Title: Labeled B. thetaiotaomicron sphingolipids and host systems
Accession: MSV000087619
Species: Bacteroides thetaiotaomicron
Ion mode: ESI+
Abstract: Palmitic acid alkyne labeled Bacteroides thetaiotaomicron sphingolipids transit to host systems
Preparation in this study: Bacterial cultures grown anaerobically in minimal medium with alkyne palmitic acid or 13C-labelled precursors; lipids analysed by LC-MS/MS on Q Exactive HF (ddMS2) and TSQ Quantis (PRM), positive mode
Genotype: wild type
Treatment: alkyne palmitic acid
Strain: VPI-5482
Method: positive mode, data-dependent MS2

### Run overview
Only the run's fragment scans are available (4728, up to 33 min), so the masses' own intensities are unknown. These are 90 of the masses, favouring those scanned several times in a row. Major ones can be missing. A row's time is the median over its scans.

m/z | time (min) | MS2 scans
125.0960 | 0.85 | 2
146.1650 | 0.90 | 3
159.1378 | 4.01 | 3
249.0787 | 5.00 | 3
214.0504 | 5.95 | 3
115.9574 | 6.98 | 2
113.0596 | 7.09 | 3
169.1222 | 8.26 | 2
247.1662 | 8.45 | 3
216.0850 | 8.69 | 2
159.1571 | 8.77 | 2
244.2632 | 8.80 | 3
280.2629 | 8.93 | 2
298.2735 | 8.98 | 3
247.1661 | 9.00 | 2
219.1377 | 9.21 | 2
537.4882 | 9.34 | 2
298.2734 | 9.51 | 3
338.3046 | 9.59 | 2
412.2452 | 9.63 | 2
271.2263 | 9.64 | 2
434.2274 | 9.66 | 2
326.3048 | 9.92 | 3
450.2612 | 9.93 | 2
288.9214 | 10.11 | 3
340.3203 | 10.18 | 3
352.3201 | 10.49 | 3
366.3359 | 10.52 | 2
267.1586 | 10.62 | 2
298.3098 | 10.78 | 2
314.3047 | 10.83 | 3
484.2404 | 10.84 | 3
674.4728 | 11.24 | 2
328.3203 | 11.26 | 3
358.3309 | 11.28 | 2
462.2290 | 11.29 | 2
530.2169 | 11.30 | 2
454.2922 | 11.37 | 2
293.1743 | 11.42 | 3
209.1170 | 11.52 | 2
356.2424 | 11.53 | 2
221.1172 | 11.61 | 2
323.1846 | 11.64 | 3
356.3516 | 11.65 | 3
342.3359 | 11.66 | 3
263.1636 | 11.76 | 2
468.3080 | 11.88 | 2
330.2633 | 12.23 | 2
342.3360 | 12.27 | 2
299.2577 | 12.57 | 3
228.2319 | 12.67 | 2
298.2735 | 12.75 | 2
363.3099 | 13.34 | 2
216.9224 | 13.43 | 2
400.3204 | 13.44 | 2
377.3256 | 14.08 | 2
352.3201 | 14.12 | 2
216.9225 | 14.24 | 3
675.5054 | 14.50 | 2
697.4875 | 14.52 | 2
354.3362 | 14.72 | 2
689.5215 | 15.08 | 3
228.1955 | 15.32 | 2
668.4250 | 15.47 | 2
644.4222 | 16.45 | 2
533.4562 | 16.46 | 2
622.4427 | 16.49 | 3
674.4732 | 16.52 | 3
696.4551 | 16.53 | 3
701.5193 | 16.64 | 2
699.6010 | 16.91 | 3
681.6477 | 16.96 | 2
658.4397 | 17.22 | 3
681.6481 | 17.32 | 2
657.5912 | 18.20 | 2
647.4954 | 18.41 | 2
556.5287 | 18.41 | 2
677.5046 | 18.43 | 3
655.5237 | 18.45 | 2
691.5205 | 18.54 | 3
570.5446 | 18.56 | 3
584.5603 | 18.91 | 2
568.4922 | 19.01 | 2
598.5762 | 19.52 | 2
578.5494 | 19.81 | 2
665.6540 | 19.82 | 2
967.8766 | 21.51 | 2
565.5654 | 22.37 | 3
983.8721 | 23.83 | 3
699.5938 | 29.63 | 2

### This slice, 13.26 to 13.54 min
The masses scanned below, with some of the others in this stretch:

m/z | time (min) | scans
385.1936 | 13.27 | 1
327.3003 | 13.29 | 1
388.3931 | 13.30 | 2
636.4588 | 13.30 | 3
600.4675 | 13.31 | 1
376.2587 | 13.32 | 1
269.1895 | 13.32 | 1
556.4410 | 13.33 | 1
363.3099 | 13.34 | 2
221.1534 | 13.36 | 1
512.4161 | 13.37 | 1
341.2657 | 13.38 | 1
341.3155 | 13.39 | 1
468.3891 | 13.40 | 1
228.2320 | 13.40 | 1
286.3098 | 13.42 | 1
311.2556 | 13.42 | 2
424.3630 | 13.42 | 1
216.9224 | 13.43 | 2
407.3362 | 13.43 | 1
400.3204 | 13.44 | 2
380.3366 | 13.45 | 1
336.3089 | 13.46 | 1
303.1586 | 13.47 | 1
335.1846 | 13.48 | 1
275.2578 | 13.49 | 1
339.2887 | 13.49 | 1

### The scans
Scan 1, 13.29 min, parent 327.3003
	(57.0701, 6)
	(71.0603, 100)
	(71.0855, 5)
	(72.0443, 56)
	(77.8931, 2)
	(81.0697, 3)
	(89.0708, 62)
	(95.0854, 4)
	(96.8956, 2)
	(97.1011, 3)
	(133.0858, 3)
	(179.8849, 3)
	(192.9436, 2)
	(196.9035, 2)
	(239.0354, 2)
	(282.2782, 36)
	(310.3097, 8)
Ion C19H39N2O2+, likely [M+H]+ of C19H38N2O2; structure open.
Structure candidates for C19H38N2O2 [M+H]+, most likely first: CCCCCCCCCCCCCCCC(=O)NCCNC=O (in silico) 0.07; N-(3-amino-3-oxopropyl)hexadecanamide, CCCCCCCCCCCCCCCC(=O)NCCC(N)=O 0.04; other 0.89
Peak assignments: m/z 57.0701 C4H9+; m/z 71.0603 C3H7N2+; m/z 71.0855 C5H11+; m/z 72.0443 C3H6NO+; m/z 89.0708 C3H9N2O+; m/z 95.0854 C7H11+; m/z 282.2782 C18H36NO+ loss of CH3NO

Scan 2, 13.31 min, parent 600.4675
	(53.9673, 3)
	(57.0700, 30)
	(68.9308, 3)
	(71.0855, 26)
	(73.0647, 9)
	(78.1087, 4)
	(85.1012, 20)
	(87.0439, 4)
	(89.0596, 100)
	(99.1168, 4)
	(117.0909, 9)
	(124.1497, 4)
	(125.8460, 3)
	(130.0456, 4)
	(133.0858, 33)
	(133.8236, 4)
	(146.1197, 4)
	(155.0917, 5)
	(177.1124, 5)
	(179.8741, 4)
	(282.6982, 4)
Putatively Polidocanol (C30H62O10, [M+NH4]+): CCCCCCCCCCCCOCCOCCOCCOCCOCCOCCOCCOCCOCCO Branching and double-bond position are not determined by this spectrum.
Peak assignments: m/z 57.0700 C4H9+; m/z 71.0855 C5H11+; m/z 73.0647 C4H9O+; m/z 85.1012 C6H13+; m/z 89.0596 C4H9O2+; m/z 117.0909 C6H13O2+; m/z 133.0858 C6H13O3+; m/z 177.1124 C8H17O4+

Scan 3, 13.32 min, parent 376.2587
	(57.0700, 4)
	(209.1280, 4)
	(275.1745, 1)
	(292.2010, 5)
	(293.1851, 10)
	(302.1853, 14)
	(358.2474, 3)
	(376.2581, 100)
[M+H]+ of C21H33N3O3, probably CC(C)(C)C(=O)Nc1cc(NC(=O)C(C)(C)C)cc(NC(=O)C(C)(C)C)c1. Class: Benzene and substituted derivatives.
Structure candidates for C21H33N3O3 [M+H]+, most likely first: CC(C)(C)C(=O)Nc1cc(NC(=O)C(C)(C)C)cc(NC(=O)C(C)(C)C)c1 0.76; other 0.24
Peak assignments: m/z 57.0700 C4H9+ (*C(C)(C)C); m/z 209.1280 C11H17N2O2+; m/z 275.1745 C16H23N2O2+ (*c1cc(NC(=O)C(C)(C)C)cc(NC(=O)C(C)(C)C)c1); m/z 292.2010 C16H26N3O2+ (*Nc1cc(NC(=O)C(C)(C)C)cc(NC(=O)C(C)(C)C)c1); m/z 293.1851 C16H25N2O3+ loss of C5H9N; m/z 302.1853 C17H24N3O2+ loss of C4H10O; m/z 376.2581 precursor

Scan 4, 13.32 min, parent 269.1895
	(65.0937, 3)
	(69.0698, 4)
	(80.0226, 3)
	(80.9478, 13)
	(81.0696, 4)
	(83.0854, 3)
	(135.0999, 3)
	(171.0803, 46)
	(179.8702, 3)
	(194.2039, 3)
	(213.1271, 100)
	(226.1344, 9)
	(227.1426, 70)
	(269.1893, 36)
The ion is C19H25O+.
Peak assignments: m/z 69.0698 C5H9+; m/z 171.0803 C12H11O+ loss of C7H14; m/z 213.1271 C15H17O+ loss of C4H8; m/z 227.1426 C16H19O+ loss of C3H6; m/z 269.1893 precursor

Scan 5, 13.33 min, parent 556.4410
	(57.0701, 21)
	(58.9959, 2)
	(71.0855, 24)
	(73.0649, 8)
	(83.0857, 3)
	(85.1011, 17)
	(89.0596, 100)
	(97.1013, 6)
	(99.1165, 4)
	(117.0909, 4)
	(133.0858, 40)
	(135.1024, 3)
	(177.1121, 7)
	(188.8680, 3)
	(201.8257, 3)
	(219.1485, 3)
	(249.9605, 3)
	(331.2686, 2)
Likely Octaethylene glycol monododecyl ether, CCCCCCCCCCCCOCCOCCOCCOCCOCCOCCOCCOCCO or a close isomer (C28H58O9, [M+NH4]+).
Peak assignments: m/z 57.0701 C4H9+; m/z 71.0855 C5H11+; m/z 73.0649 C4H9O+; m/z 85.1011 C6H13+; m/z 89.0596 C4H9O2+; m/z 97.1013 C7H13+; m/z 117.0909 C6H13O2+; m/z 133.0858 C6H13O3+; m/z 177.1121 C8H17O4+

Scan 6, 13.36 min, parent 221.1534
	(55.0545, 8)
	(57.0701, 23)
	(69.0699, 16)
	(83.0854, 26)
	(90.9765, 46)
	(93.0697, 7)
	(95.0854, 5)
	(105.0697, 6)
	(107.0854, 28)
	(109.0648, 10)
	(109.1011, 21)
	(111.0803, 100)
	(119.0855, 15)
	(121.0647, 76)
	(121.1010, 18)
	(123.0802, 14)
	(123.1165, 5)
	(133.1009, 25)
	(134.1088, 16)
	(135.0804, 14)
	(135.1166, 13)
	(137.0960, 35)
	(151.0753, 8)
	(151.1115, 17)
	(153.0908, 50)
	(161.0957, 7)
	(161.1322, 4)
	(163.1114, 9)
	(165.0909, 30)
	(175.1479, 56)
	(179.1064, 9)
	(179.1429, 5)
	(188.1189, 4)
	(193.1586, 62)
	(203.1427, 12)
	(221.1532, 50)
The ion is C14H21O2+.
Peak assignments: m/z 55.0545 C4H7+; m/z 57.0701 C4H9+; m/z 69.0699 C5H9+; m/z 83.0854 C6H11+; m/z 93.0697 C7H9+; m/z 95.0854 C7H11+; m/z 105.0697 C8H9+; m/z 107.0854 C8H11+; m/z 109.0648 C7H9O+; m/z 109.1011 C8H13+; m/z 111.0803 C7H11O+; m/z 119.0855 C9H11+; m/z 121.0647 C8H9O+; m/z 121.1010 C9H13+; m/z 123.0802 C8H11O+ loss of C6H10O; m/z 123.1165 C9H15+ loss of C5H6O2; m/z 133.1009 C10H13+ loss of C4H8O2; m/z 134.1088 C10H14+•; m/z 135.0804 C9H11O+ loss of C5H10O; m/z 135.1166 C10H15+ loss of C4H6O2; m/z 137.0960 C9H13O+ loss of C5H8O; m/z 151.0753 C9H11O2+ loss of C5H10; m/z 151.1115 C10H15O+ loss of C4H6O; m/z 153.0908 C9H13O2+ loss of C5H8; m/z 161.0957 C11H13O+ loss of C3H8O; m/z 161.1322 C12H17+ loss of C2H4O2; m/z 163.1114 C11H15O+ loss of C3H6O; m/z 165.0909 C10H13O2+ loss of C4H8; m/z 175.1479 C13H19+ loss of CH2O2; m/z 179.1064 C11H15O2+ loss of C3H6; m/z 179.1429 C12H19O+ loss of C2H2O; m/z 193.1586 C13H21O+ loss of CO; m/z 203.1427 C14H19O+ loss of H2O; m/z 221.1532 precursor

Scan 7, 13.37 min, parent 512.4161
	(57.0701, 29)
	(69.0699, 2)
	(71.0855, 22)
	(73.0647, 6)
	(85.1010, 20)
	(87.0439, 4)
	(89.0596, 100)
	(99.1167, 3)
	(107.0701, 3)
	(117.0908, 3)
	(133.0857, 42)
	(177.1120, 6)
Tentatively Dodecylheptaglycol, CCCCCCCCCCCCOCCOCCOCCOCCOCCOCCOCCO or a related isomer (C26H54O8, [M+NH4]+).
Peak assignments: m/z 57.0701 C4H9+; m/z 71.0855 C5H11+; m/z 73.0647 C4H9O+; m/z 85.1010 C6H13+; m/z 89.0596 C4H9O2+; m/z 133.0857 C6H13O3+; m/z 177.1120 C8H17O4+

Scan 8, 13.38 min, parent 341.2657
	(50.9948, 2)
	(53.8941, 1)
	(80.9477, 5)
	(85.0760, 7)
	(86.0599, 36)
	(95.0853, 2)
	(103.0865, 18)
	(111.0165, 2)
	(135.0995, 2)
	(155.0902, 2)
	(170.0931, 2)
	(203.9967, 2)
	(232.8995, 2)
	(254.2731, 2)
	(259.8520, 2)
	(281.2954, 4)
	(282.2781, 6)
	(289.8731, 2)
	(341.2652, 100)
Candidate ion formulas, none certain: C16H33N6O2+, score 0.09. Fragments with one fitting formula: 103.0865 C4H11N2O+, 95.0853 C7H11+, 86.0599 C4H8NO+, 85.0760 C4H9N2+.

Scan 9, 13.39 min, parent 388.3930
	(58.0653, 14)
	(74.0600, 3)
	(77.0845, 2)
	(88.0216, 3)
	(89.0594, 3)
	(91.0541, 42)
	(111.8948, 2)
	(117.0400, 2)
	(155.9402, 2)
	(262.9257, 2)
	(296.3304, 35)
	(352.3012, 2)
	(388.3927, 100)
N-Benzyldimethylstearyl ammonium, CCCCCCCCCCCCCCCCCC[N+](C)(C)Cc1ccccc1 or a close isomer (C27H50N, [M]+).
Peak assignments: m/z 58.0653 C3H8N+; m/z 91.0541 C7H7+; m/z 296.3304 C20H42N+ loss of C7H8; m/z 388.3927 precursor

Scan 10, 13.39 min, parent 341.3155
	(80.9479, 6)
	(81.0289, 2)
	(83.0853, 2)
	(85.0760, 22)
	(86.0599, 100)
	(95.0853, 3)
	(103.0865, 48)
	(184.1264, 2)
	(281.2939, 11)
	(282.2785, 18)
Ion C20H41N2O2+, likely [M+H]+ of C20H40N2O2; structure open.
Structure candidates for C20H40N2O2 [M+H]+, most likely first: CCCCCCCCCCCCCCCC(=O)NCCNC(C)=O (in silico) 0.20; other 0.80
Peak assignments: m/z 85.0760 C4H9N2+; m/z 86.0599 C4H8NO+; m/z 103.0865 C4H11N2O+; m/z 281.2939 C18H37N2+ loss of C2H4O2; m/z 282.2785 C18H36NO+ loss of C2H5NO

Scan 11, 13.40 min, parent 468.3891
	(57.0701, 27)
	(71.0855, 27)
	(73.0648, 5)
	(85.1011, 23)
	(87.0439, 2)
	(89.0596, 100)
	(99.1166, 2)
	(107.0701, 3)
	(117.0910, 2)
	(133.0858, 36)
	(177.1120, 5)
Tentatively Hexaethylene glycol monododecyl ether, CCCCCCCCCCCCOCCOCCOCCOCCOCCOCCO or a related isomer (C24H50O7, [M+NH4]+).
Peak assignments: m/z 57.0701 C4H9+; m/z 71.0855 C5H11+; m/z 73.0648 C4H9O+; m/z 85.1011 C6H13+

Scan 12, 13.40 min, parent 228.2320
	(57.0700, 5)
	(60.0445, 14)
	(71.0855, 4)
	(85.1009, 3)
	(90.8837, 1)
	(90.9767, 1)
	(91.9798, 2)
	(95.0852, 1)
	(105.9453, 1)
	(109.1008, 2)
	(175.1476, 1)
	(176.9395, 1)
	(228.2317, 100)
Ion C14H30NO+, likely [M+H]+ of C14H29NO; structure open.
Structure candidates for C14H29NO [M+H]+, most likely first: N-dodecylacetamide, CCCCCCCCCCCCNC(C)=O 0.28; other 0.72
Peak assignments: m/z 57.0700 C4H9+; m/z 60.0445 C2H6NO+; m/z 71.0855 C5H11+; m/z 85.1009 C6H13+; m/z 95.0852 C7H11+; m/z 109.1008 C8H13+; m/z 228.2317 precursor

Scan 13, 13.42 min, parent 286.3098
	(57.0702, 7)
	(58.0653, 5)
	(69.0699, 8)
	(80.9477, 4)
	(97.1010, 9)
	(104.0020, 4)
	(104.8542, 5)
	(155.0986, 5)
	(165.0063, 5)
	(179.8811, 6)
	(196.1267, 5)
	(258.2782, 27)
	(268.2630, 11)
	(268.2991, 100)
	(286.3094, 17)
A weak lead: SPB 18:0;O, C18H39NO, [M+H]+.
Peak assignments: m/z 57.0702 C4H9+; m/z 58.0653 C3H8N+; m/z 69.0699 C5H9+; m/z 97.1010 C7H13+; m/z 258.2782 C16H36NO+ loss of C2H4; m/z 268.2991 C18H38N+ loss of H2O; m/z 286.3094 precursor

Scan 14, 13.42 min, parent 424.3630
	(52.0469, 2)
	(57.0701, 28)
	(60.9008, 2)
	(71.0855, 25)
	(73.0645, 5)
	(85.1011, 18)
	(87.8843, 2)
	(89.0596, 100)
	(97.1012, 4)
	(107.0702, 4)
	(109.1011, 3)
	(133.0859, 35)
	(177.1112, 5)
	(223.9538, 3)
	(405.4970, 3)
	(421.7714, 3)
Tentatively Laureth-5, CCCCCCCCCCCCOCCOCCOCCOCCOCCO or a related isomer (C22H46O6, [M+NH4]+).
Peak assignments: m/z 57.0701 C4H9+; m/z 71.0855 C5H11+; m/z 73.0645 C4H9O+; m/z 85.1011 C6H13+; m/z 97.1012 C7H13+; m/z 107.0702 C4H11O3+

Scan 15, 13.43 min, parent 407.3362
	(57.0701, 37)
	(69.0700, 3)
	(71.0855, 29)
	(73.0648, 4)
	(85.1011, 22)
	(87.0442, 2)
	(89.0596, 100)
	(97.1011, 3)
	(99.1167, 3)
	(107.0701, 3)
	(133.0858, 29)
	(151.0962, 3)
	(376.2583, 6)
Comes out with scan 14, and together they fit one molecule, C22H46O6, as [M+NH4]+ there and [M+H]+ here. C22H46O6, seen as [M+H]+. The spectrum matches Laureth-5, CCCCCCCCCCCCOCCOCCOCCOCCOCCO (MSI level 2). Chain isomers are possible.
Peak assignments: m/z 57.0701 C4H9+; m/z 69.0700 C5H9+; m/z 71.0855 C5H11+; m/z 73.0648 C4H9O+; m/z 85.1011 C6H13+; m/z 87.0442 C4H7O2+; m/z 97.1011 C7H13+; m/z 99.1167 C7H15+; m/z 151.0962 C6H15O4+

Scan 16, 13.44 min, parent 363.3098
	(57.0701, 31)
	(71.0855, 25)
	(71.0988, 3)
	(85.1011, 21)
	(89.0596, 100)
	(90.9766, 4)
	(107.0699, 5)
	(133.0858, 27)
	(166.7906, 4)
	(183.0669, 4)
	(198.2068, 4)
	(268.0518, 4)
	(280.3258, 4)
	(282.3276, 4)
Tentative: 3,6,9,12-Tetraoxatetracosan-1-ol (C20H42O5, [M+H]+), CCCCCCCCCCCCOCCOCCOCCOCCO, or a close isomer. The spectrum does not place double bonds or branches.
Peak assignments: m/z 57.0701 C4H9+; m/z 71.0855 C5H11+; m/z 85.1011 C6H13+; m/z 107.0699 C4H11O3+

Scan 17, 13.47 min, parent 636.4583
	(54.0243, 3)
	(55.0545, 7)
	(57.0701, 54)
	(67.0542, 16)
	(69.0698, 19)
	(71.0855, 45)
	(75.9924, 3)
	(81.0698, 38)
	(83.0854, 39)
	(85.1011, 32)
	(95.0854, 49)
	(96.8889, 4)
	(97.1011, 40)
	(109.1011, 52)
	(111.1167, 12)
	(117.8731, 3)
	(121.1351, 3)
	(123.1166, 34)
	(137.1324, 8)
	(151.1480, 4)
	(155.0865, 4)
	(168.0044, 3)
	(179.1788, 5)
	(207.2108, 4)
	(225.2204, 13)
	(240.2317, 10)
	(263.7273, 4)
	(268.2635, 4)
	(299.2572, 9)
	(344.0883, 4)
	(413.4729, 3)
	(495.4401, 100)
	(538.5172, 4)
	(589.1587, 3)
Lipid: PE 28:0 (C33H66NO8P, [M+H]+).
Peak assignments: m/z 55.0545 C4H7+; m/z 57.0701 C4H9+; m/z 67.0542 C5H7+; m/z 69.0698 C5H9+; m/z 71.0855 C5H11+; m/z 81.0698 C6H9+; m/z 83.0854 C6H11+; m/z 85.1011 C6H13+; m/z 95.0854 C7H11+; m/z 97.1011 C7H13+; m/z 109.1011 C8H13+; m/z 111.1167 C8H15+; m/z 123.1166 C9H15+; m/z 137.1324 C10H17+; m/z 151.1480 C11H19+; m/z 179.1788 C13H23+; m/z 207.2108 C15H27+; m/z 225.2204 C15H29O+; m/z 240.2317 C15H30NO+; m/z 299.2572 C18H35O3+; m/z 495.4401 C31H59O4+

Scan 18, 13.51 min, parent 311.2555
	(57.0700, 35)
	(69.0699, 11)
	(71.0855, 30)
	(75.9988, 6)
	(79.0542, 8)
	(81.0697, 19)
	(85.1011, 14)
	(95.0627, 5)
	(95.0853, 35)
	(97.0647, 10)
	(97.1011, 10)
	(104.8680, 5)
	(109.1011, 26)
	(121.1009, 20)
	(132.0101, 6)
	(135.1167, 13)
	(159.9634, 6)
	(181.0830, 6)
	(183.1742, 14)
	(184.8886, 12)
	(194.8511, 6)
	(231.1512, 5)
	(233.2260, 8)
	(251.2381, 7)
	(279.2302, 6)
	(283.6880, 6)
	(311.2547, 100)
Neutral losses: CH4O to 279.2302. Fragments with one fitting formula: 109.1011 C8H13+, 97.1011 C7H13+, 97.0647 C6H9O+, 95.0853 C7H11+, 85.1011 C6H13+, 81.0697 C6H9+, 79.0542 C6H7+, 71.0855 C5H11+, 69.0699 C5H9+, 57.0700 C4H9+.

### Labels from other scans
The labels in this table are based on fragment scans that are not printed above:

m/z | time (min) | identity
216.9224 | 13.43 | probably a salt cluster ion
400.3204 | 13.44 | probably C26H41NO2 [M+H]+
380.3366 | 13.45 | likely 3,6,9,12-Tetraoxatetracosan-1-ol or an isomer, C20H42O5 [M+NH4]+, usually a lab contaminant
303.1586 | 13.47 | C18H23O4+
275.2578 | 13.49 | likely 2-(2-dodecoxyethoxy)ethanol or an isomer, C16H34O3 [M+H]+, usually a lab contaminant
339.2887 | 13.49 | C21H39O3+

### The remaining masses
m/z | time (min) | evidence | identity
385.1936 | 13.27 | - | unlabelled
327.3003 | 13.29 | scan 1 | probably C19H38N2O2 [M+H]+
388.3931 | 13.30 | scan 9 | N-Benzyldimethylstearyl ammonium or an isomer, C27H50N [M]+, usually a lab contaminant
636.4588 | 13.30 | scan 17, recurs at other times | PE 28:0, C33H66NO8P [M+H]+ (perhaps background, or a peak's tail)
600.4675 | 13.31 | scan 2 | putatively Polidocanol or an isomer, C30H62O10 [M+NH4]+, usually a lab contaminant
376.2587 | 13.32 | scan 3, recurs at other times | likely CC(C)(C)C(=O)Nc1cc(NC(=O)C(C)(C)C)cc(NC(=O)C(C)(C)C)c1, C21H33N3O3 [M+H]+, usually a lab contaminant (perhaps background, or a peak's tail)
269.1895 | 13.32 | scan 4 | C19H25O+
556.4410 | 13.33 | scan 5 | likely Octaethylene glycol monododecyl ether or an isomer, C28H58O9 [M+NH4]+, usually a lab contaminant
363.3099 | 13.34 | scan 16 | tentatively 3,6,9,12-Tetraoxatetracosan-1-ol or an isomer, C20H42O5 [M+H]+, usually a lab contaminant
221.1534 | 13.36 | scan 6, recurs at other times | C14H21O2+ (perhaps background, or a peak's tail)
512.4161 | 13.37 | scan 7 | tentatively Dodecylheptaglycol or an isomer, C26H54O8 [M+NH4]+, usually a lab contaminant
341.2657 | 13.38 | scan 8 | unlabelled
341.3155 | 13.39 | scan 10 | probably C20H40N2O2 [M+H]+
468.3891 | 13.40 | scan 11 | tentatively Hexaethylene glycol monododecyl ether or an isomer, C24H50O7 [M+NH4]+, usually a lab contaminant
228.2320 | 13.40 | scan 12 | probably C14H29NO [M+H]+
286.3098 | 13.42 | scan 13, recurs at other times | tentatively SPB 18:0;O, C18H39NO [M+H]+ (perhaps background, or a peak's tail)
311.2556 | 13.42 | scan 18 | unlabelled
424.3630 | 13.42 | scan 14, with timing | probably [M+NH4]+ of the molecule that gives 407.3362 (putatively Laureth-5 or an isomer), usually a lab contaminant
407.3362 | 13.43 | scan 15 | putatively Laureth-5 or an isomer, C22H46O6 [M+H]+, usually a lab contaminant
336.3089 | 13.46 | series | probably an ethoxylated polymer, in a series with steps of C2H4O
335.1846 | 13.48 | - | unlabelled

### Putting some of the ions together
- At 13.43 min, 2 masses probably come from one molecule, putatively Laureth-5 or an isomer (C22H46O6), usually a lab contaminant: 407.3362 [M+H]+ and 424.3630 [M+NH4]+.